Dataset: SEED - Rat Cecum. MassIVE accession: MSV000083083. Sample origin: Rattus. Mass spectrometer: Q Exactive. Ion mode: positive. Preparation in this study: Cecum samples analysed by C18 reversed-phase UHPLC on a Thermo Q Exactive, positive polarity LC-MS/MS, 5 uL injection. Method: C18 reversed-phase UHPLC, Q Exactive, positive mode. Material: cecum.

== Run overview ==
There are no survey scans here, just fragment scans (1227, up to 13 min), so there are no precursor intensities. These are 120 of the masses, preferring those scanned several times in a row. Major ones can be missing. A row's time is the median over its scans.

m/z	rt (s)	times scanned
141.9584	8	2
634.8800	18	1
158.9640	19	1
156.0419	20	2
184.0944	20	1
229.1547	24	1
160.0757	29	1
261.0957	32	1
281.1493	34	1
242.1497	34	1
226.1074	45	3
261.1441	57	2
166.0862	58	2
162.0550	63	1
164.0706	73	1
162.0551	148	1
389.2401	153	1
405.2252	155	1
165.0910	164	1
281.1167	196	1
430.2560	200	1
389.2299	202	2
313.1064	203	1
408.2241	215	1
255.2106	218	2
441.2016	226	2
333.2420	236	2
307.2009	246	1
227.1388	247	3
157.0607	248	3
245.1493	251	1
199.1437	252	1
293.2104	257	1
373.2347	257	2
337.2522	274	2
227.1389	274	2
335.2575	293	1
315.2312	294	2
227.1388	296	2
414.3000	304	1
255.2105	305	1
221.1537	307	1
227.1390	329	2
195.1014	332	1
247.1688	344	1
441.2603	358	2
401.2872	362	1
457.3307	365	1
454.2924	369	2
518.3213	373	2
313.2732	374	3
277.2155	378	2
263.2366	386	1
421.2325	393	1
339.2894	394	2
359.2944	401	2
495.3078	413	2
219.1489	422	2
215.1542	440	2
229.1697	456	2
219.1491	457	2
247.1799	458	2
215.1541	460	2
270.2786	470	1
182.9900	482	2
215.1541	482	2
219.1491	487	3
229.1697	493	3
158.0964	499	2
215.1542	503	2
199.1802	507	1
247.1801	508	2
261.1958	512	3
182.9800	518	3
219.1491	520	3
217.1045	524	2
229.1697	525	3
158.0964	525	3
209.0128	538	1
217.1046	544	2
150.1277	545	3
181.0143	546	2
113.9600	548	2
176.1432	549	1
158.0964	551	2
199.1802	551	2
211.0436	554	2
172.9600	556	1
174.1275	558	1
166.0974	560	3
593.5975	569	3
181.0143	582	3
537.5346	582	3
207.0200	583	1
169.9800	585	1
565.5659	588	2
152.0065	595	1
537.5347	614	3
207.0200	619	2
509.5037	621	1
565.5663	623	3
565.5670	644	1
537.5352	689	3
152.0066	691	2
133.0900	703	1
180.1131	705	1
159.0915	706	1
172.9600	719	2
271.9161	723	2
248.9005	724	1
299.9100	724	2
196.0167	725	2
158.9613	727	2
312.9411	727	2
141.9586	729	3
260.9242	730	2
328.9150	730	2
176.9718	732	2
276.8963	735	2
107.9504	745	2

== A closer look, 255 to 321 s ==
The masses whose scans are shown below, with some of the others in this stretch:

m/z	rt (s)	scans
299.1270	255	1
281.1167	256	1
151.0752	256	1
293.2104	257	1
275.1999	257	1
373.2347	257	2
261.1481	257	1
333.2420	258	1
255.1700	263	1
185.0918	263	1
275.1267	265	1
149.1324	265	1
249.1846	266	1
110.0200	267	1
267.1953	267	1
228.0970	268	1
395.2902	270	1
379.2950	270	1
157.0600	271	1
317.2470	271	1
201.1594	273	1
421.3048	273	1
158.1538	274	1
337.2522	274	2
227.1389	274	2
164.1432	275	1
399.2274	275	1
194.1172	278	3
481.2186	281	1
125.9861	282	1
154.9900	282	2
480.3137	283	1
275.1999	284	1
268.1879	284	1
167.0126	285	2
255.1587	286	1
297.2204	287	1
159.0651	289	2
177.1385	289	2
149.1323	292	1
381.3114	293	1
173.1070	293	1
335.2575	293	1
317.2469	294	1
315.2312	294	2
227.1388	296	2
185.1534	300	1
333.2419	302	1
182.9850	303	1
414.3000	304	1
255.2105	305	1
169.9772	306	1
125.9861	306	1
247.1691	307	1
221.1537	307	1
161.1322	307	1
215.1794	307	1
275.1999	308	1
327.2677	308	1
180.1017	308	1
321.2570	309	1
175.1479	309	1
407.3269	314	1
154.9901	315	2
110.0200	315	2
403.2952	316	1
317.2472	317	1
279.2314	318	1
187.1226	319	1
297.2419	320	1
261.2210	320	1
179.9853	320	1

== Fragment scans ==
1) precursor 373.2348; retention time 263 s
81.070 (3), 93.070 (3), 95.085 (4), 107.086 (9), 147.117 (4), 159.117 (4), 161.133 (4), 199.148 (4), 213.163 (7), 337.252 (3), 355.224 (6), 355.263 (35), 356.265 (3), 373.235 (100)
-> Best ion formula, uncertain: C21H34NaO4+. Confidence 0.50.
Structure candidates for C21H34O4 [M+Na]+, most likely first:
- Tetrahydrocorticosterone, CC12CC(O)C3C(CCC4CC(O)CCC43C)C1CCC2C(=O)CO, p=0.38
- not listed, p=0.62
Fragment ions:
- m/z 373.235 C21H34NaO4+ precursor
- m/z 355.224 C21H32NaO3+ (H2O lost)
- m/z 213.163 C16H21+
- m/z 199.148 C15H19+
- m/z 161.133 C12H17+
- m/z 159.117 C12H15+
- m/z 147.117 C11H15+
- m/z 107.086 C8H11+
- m/z 95.085 C7H11+
- m/z 93.070 C7H9+
- m/z 81.070 C6H9+

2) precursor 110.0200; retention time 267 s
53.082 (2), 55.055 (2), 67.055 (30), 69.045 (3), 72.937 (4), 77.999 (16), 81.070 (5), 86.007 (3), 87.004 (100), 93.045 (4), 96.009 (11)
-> Reads as inorganic or metal-containing ion. A better scan would help confirm this. Confidence 0.90.

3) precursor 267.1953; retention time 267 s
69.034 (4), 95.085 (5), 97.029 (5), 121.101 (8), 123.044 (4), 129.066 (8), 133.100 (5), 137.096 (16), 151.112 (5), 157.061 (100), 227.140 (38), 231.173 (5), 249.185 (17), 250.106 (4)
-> Best ion formula, uncertain: C16H27O3+. Much of the strong signal is not assigned to this ion.

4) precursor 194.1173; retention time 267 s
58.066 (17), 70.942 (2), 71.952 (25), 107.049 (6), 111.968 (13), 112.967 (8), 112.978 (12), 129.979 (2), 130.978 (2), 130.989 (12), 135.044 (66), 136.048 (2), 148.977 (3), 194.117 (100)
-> Likely formula C11H16NO2 ([M]+, ion C11H16NO2+). Confidence 0.81.
Structure candidates for C11H16NO2 [M]+, most likely first:
- (4-carboxyphenyl)methyl-trimethylazanium, C[N+](C)(C)Cc1ccc(C(=O)O)cc1, p=0.48
- (3-carboxyphenyl)methyl-trimethylazanium, C[N+](C)(C)Cc1cccc(C(=O)O)c1, p=0.03
- not listed, p=0.49
Fragment ions:
- m/z 194.117 C11H16NO2+ precursor
- m/z 135.044 C8H7O2+ (C3H9N lost)
- m/z 107.049 C7H7O+ (C4H9NO lost)
- m/z 58.066 C3H8N+

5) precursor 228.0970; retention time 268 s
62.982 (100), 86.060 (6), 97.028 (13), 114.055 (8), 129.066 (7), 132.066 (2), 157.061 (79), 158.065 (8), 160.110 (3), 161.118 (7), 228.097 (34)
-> Fragments with one fitting formula: 157.061 C6H9N2O3+, 129.066 C5H9N2O2+, 114.055 C5H8NO2+, 97.028 C5H5O2+, 86.060 C4H8NO+. Formula: undetermined. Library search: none.

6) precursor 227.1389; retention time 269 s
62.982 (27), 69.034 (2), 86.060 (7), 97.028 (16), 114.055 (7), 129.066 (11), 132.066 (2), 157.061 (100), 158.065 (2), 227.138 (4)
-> [M+H]+ of C11H18N2O3, probably pentobarbital, CCCC(C)C1(CC)C(=O)NC(=O)NC1=O. Confidence 0.74.
Structure candidates for C11H18N2O3 [M+H]+, most likely first:
- pentobarbital, CCCC(C)C1(CC)C(=O)NC(=O)NC1=O, p=0.74
- not listed, p=0.26
Fragment ions:
- m/z 227.138 C11H19N2O3+ precursor
- m/z 157.061 C6H9N2O3+ (piece *C1(CC)C(=O)NC(=O)NC1=O)
- m/z 129.066 C5H9N2O2+ (C6H10O lost)
- m/z 114.055 C5H8NO2+
- m/z 97.028 C5H5O2+
- m/z 86.060 C4H8NO+

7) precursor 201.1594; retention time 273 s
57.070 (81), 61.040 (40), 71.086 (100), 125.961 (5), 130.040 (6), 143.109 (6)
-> Likely formula C10H20N2O2 ([M+H]+, ion C10H21N2O2+). Confidence 0.89.
Fragment ions:
- m/z 71.086 C5H11+
- m/z 57.070 C4H9+

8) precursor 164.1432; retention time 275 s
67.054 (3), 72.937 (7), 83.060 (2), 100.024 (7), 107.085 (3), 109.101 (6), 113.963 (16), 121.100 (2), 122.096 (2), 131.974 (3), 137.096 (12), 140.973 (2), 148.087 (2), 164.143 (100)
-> The ion is C11H18N+. A better scan would help confirm this.

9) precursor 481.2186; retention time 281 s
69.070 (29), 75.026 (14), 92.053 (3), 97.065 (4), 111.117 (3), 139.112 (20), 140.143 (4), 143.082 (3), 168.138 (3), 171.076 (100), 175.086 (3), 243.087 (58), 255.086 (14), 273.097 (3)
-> Fragments with one fitting formula: 171.076 C7H11N2O3+, 139.112 C9H15O+, 69.070 C5H9+. Formula: undetermined. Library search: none.

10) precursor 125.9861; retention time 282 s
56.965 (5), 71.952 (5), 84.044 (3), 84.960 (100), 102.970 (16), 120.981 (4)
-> Reads as calcium adduct ion (CaC3H4NO2+). Confidence 0.65.

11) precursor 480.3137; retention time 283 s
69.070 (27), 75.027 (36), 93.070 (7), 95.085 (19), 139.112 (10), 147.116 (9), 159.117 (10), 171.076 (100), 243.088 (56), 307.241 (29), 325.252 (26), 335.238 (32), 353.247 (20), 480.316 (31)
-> Best ion formula, uncertain: C27H46NO4S+.

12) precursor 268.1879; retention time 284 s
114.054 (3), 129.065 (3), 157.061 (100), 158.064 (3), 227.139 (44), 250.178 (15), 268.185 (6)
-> Mass differences fit H2O to 250.178. Formula: undetermined. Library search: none.

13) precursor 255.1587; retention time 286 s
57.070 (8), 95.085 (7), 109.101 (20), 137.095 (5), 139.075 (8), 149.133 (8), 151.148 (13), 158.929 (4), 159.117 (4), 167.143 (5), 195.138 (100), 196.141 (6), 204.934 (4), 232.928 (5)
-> Likely formula C14H22O4 ([M+H]+, ion C14H23O4+). Confidence 0.89.
Fragment ions:
- m/z 195.138 C12H19O2+ (C2H4O2 lost)
- m/z 167.143 C11H19O+ (C3H4O3 lost)
- m/z 151.148 C11H19+
- m/z 149.133 C11H17+
- m/z 139.075 C8H11O2+
- m/z 137.095 C9H13O+
- m/z 109.101 C8H13+
- m/z 95.085 C7H11+
- m/z 57.070 C4H9+

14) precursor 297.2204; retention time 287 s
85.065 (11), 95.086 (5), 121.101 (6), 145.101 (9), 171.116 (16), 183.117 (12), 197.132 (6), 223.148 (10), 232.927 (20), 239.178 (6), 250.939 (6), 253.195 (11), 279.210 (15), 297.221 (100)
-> The ion is C21H29O+. A better scan would help confirm this. Confidence 0.94.
Fragment ions:
- m/z 297.221 C21H29O+ precursor
- m/z 279.210 C21H27+ (H2O lost)
- m/z 253.195 C19H25+ (C2H4O lost)
- m/z 239.178 C18H23+ (C3H6O lost)
- m/z 223.148 C17H19+ (C4H10O lost)
- m/z 197.132 C15H17+
- m/z 183.117 C14H15+
- m/z 171.116 C13H15+
- m/z 145.101 C11H13+
- m/z 121.101 C9H13+
- m/z 95.086 C7H11+
- m/z 85.065 C5H9O+

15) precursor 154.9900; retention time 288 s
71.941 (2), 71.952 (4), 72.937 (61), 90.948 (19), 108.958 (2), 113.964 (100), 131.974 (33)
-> Reads as inorganic or metal-containing ion. Confidence 0.80.

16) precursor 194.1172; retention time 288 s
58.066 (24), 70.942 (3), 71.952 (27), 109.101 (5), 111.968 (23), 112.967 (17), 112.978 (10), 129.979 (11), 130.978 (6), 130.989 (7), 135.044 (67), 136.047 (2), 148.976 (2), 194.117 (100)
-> Likely formula C11H16NO2 ([M]+, ion C11H16NO2+).

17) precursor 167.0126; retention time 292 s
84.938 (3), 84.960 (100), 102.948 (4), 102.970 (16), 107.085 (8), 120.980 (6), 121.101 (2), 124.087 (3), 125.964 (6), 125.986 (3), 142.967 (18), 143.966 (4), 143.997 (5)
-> Reads as inorganic or metal-containing ion. Confidence 0.80.

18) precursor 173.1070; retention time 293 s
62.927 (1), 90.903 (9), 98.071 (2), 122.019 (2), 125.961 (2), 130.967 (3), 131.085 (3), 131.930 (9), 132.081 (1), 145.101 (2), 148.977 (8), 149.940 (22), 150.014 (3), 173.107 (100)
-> Reads as inorganic or metal-containing ion. A better scan would help confirm this. Confidence 0.78.

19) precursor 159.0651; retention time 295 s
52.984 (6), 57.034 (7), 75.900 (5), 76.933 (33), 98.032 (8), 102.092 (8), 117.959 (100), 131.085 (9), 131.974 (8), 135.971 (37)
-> Reads as inorganic or metal-containing ion. A better scan would help confirm this. Confidence 0.78.

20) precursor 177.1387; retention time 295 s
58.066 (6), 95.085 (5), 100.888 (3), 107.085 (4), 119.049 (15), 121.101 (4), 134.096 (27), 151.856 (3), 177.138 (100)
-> Likely formula C11H16N2 ([M+H]+, ion C11H17N2+). Confidence 0.85.
Structure candidates for C11H16N2 [M+H]+, most likely first:
- 1-(3-Methylphenyl)piperazine, Cc1cccc(N2CCNCC2)c1, p=0.20
- 1-(4-methylphenyl)piperazine, Cc1ccc(N2CCNCC2)cc1, p=0.05
- Ortho-Methylphenylpiperazine, Cc1ccccc1N1CCNCC1, p=0.03
- 1-methyl-3-phenylpiperazine, CN1CCNC(c2ccccc2)C1, p=0.03
- not listed, p=0.69
Fragment ions:
- m/z 177.138 C11H17N2+ precursor
- m/z 134.096 C9H12N+ (C2H5N lost)
- m/z 121.101 C9H13+ (C2H4N2 lost)
- m/z 107.085 C8H11+ (C3H6N2 lost)
- m/z 95.085 C7H11+ (C4H6N2 lost)
- m/z 58.066 C3H8N+

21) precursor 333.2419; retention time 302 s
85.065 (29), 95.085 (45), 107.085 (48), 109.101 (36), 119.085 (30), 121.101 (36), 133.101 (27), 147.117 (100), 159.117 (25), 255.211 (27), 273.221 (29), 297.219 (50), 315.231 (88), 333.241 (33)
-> Likely formula C21H32O3 ([M+H]+, ion C21H33O3+). Confidence 0.86.
Structure candidates for C21H32O3 [M+H]+, most likely first:
- Alfaxalone, CC(=O)C1CCC2C3CCC4CC(O)CCC4(C)C3C(=O)CC12C, p=0.24
- CC(=O)C1CCC2C3CCC4CCC(O)CC4(C)C3C(=O)CC12C, p=0.06
- CC(=O)C1CCC2C3CCC4CCCC(O)C4(C)C3C(=O)CC12C, p=0.05
- CC(=O)C1CCC2C3CCC4CC(O)C(=O)CC4(C)C3CCC12C, p=0.05
- CC(=O)C1CCC2(C)C(CCC3C4CCC(=O)OC4(C)CCC32)C1 (in silico), p=0.03
- not listed, p=0.57
Fragment ions:
- m/z 333.241 C21H33O3+ precursor
- m/z 315.231 C21H31O2+ (H2O lost)
- m/z 273.221 C19H29O+ (C2H4O2 lost)
- m/z 255.211 C19H27+ (C2H6O3 lost)
- m/z 159.117 C12H15+
- m/z 147.117 C11H15+
- m/z 133.101 C10H13+
- m/z 121.101 C9H13+
- m/z 119.085 C9H11+
- m/z 109.101 C8H13+
- m/z 107.085 C8H11+
- m/z 95.085 C7H11+
- m/z 85.065 C5H9O+

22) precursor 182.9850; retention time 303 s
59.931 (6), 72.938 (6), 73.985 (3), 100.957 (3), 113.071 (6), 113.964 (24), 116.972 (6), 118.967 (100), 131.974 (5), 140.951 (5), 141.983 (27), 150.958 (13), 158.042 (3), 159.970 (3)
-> Reads as inorganic or metal-containing ion. Confidence 0.80.

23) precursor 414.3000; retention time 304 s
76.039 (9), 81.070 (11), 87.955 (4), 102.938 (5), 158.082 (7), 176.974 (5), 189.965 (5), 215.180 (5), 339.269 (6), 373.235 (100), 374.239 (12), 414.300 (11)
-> Best ion formula, uncertain: C26H40NO3+. Much of the strong signal is not assigned to this ion.

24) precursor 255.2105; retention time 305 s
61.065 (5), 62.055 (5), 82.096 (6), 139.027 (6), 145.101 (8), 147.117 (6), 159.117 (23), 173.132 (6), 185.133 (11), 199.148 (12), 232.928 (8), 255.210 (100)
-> Tentatively androst-5-en-3beta,17beta-diol, CC12CCC(O)CC1=CCC1C2CCC2(C)C(O)CCC12 or a related isomer (C19H30O2, [M+H-2H2O]+). Confidence 0.52.
Structure candidates for C19H30O2 [M+H-2H2O]+, most likely first:
- androst-5-en-3beta,17beta-diol, CC12CCC(O)CC1=CCC1C2CCC2(C)C(O)CCC12, p=0.37
- CC12C=CCC1C1C(O)CC3CC(O)CCC3(C)C1CC2, p=0.13
- Cetadiol, CC12CCC3C(CC=C4CC(O)CCC43C)C1CC(O)C2, p=0.05
- not listed, p=0.45
Fragment ions:
- m/z 255.210 C19H27+ precursor
- m/z 199.148 C15H19+ (C4H8 lost)
- m/z 185.133 C14H17+ (C5H10 lost)
- m/z 173.132 C13H17+ (C6H10 lost)
- m/z 159.117 C12H15+ (C7H12 lost)
- m/z 147.117 C11H15+
- m/z 145.101 C11H13+

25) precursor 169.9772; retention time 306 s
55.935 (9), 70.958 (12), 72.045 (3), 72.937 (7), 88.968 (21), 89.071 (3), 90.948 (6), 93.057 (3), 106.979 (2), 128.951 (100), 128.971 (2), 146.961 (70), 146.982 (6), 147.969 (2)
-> Reads as inorganic or metal-containing ion. Confidence 0.80.

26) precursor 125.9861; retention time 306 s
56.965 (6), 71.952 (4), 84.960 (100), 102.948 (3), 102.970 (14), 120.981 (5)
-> Reads as calcium adduct ion (CaC3H4NO2+). Confidence 0.65.

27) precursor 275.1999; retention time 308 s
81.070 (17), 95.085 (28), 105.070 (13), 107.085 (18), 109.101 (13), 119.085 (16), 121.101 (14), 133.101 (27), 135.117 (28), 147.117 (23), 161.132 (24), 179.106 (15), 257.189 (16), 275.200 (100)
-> Mass differences fit H2O to 257.189. Fragments with one fitting formula: 161.132 C12H17+, 147.117 C11H15+, 135.117 C10H15+, 133.101 C10H13+, 121.101 C9H13+, 119.085 C9H11+, 109.101 C8H13+, 107.085 C8H11+, 105.070 C8H9+, 95.085 C7H11+, 81.070 C6H9+. Formula: undetermined. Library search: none.

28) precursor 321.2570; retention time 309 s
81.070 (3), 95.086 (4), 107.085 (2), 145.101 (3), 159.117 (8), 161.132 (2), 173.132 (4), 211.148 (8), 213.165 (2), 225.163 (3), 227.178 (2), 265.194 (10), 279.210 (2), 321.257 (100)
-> Best ion formula, uncertain: C24H33+. Confidence 0.87.
Fragment ions:
- m/z 321.257 C24H33+ precursor
- m/z 279.210 C21H27+ (C3H6 lost)
- m/z 265.194 C20H25+ (C4H8 lost)
- m/z 225.163 C17H21+ (C7H12 lost)
- m/z 211.148 C16H19+
- m/z 173.132 C13H17+
- m/z 161.132 C12H17+
- m/z 159.117 C12H15+
- m/z 145.101 C11H13+
- m/z 107.085 C8H11+
- m/z 95.086 C7H11+
- m/z 81.070 C6H9+

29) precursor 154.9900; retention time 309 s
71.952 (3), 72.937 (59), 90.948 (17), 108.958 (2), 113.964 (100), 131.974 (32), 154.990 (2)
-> Reads as inorganic or metal-containing ion. Confidence 0.80.

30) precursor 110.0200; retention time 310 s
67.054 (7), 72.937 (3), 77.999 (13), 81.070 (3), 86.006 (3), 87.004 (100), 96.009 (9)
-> Reads as inorganic or metal-containing ion. A better scan would help confirm this. Confidence 0.90.

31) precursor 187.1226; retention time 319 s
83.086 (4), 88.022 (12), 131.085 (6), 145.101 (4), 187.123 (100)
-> Best ion formula, uncertain: C12H15N2+. Confidence 0.61.
Fragment ions:
- m/z 187.123 C12H15N2+ precursor
- m/z 145.101 C11H13+ (CH2N2 lost)
- m/z 131.085 C10H11+ (C2H4N2 lost)
- m/z 83.086 C6H11+

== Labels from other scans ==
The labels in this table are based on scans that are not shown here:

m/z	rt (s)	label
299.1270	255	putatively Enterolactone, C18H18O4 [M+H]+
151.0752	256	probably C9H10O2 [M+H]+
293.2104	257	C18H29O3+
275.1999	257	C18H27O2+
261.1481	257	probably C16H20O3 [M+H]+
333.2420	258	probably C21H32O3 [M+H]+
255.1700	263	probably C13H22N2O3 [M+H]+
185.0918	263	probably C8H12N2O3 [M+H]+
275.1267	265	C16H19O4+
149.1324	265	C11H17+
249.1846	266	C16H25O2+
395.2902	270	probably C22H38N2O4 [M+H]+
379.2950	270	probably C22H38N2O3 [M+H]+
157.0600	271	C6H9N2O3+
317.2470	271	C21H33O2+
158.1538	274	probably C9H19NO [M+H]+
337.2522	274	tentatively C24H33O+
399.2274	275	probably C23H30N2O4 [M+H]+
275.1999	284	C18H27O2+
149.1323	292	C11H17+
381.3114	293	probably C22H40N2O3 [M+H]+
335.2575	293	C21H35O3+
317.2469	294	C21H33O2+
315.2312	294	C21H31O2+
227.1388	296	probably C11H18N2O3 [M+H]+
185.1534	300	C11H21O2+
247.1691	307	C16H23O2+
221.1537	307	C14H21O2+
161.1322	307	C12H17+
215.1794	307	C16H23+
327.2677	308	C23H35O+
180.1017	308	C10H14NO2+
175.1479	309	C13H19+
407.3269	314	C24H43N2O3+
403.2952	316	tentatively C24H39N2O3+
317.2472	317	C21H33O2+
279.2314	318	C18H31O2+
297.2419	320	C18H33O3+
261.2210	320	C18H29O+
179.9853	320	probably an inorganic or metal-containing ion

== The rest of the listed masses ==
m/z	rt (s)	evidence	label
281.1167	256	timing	probably [M+H-H2O]+ of the molecule that gives 299.1270 (putatively Enterolactone)
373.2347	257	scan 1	tentatively C21H34NaO4+
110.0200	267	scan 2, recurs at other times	probably an inorganic or metal-containing ion (perhaps background, or a peak's tail)
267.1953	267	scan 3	tentatively C16H27O3+ (the spectrum may be mixed)
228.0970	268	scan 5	unknown
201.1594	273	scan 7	probably C10H20N2O2 [M+H]+
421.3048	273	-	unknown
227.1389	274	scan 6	likely pentobarbital, C11H18N2O3 [M+H]+
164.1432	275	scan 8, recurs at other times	probably C11H18N+ (perhaps background, or a peak's tail)
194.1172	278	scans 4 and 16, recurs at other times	probably C11H16NO2 [M]+ (perhaps background, or a peak's tail)
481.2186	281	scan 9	unknown
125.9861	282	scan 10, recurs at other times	probably a calcium adduct ion (perhaps background, or a peak's tail)
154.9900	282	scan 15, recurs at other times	probably an inorganic or metal-containing ion (perhaps background, or a peak's tail)
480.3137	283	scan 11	tentatively C27H46NO4S+
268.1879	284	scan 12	unknown
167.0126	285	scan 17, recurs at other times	probably an inorganic or metal-containing ion (perhaps background, or a peak's tail)
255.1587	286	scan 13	probably C14H22O4 [M+H]+
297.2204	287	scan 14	probably C21H29O+
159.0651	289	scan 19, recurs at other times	probably an inorganic or metal-containing ion (perhaps background, or a peak's tail)
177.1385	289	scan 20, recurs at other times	probably C11H16N2 [M+H]+ (perhaps background, or a peak's tail)
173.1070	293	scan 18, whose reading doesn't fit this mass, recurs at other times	unknown (perhaps background, or a peak's tail)
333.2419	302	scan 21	probably C21H32O3 [M+H]+
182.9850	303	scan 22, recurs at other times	probably an inorganic or metal-containing ion (perhaps background, or a peak's tail)
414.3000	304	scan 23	tentatively C26H40NO3+ (the spectrum may be mixed)
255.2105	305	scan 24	tentatively androst-5-en-3beta,17beta-diol or an isomer, C19H30O2 [M+H-2H2O]+
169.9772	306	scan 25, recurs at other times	probably an inorganic or metal-containing ion (perhaps background, or a peak's tail)
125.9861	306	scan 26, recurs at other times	probably a calcium adduct ion (perhaps background, or a peak's tail)
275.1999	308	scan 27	unknown
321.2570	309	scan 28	tentatively C24H33+
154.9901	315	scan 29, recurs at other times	probably an inorganic or metal-containing ion (perhaps background, or a peak's tail)
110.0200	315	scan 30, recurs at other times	probably an inorganic or metal-containing ion (perhaps background, or a peak's tail)
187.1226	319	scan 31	tentatively C12H15N2+

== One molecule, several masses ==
- At 255 s, 2 masses probably come from one molecule, putatively Enterolactone (C18H18O4): 299.1270 [M+H]+ and 281.1167 [M+H-H2O]+.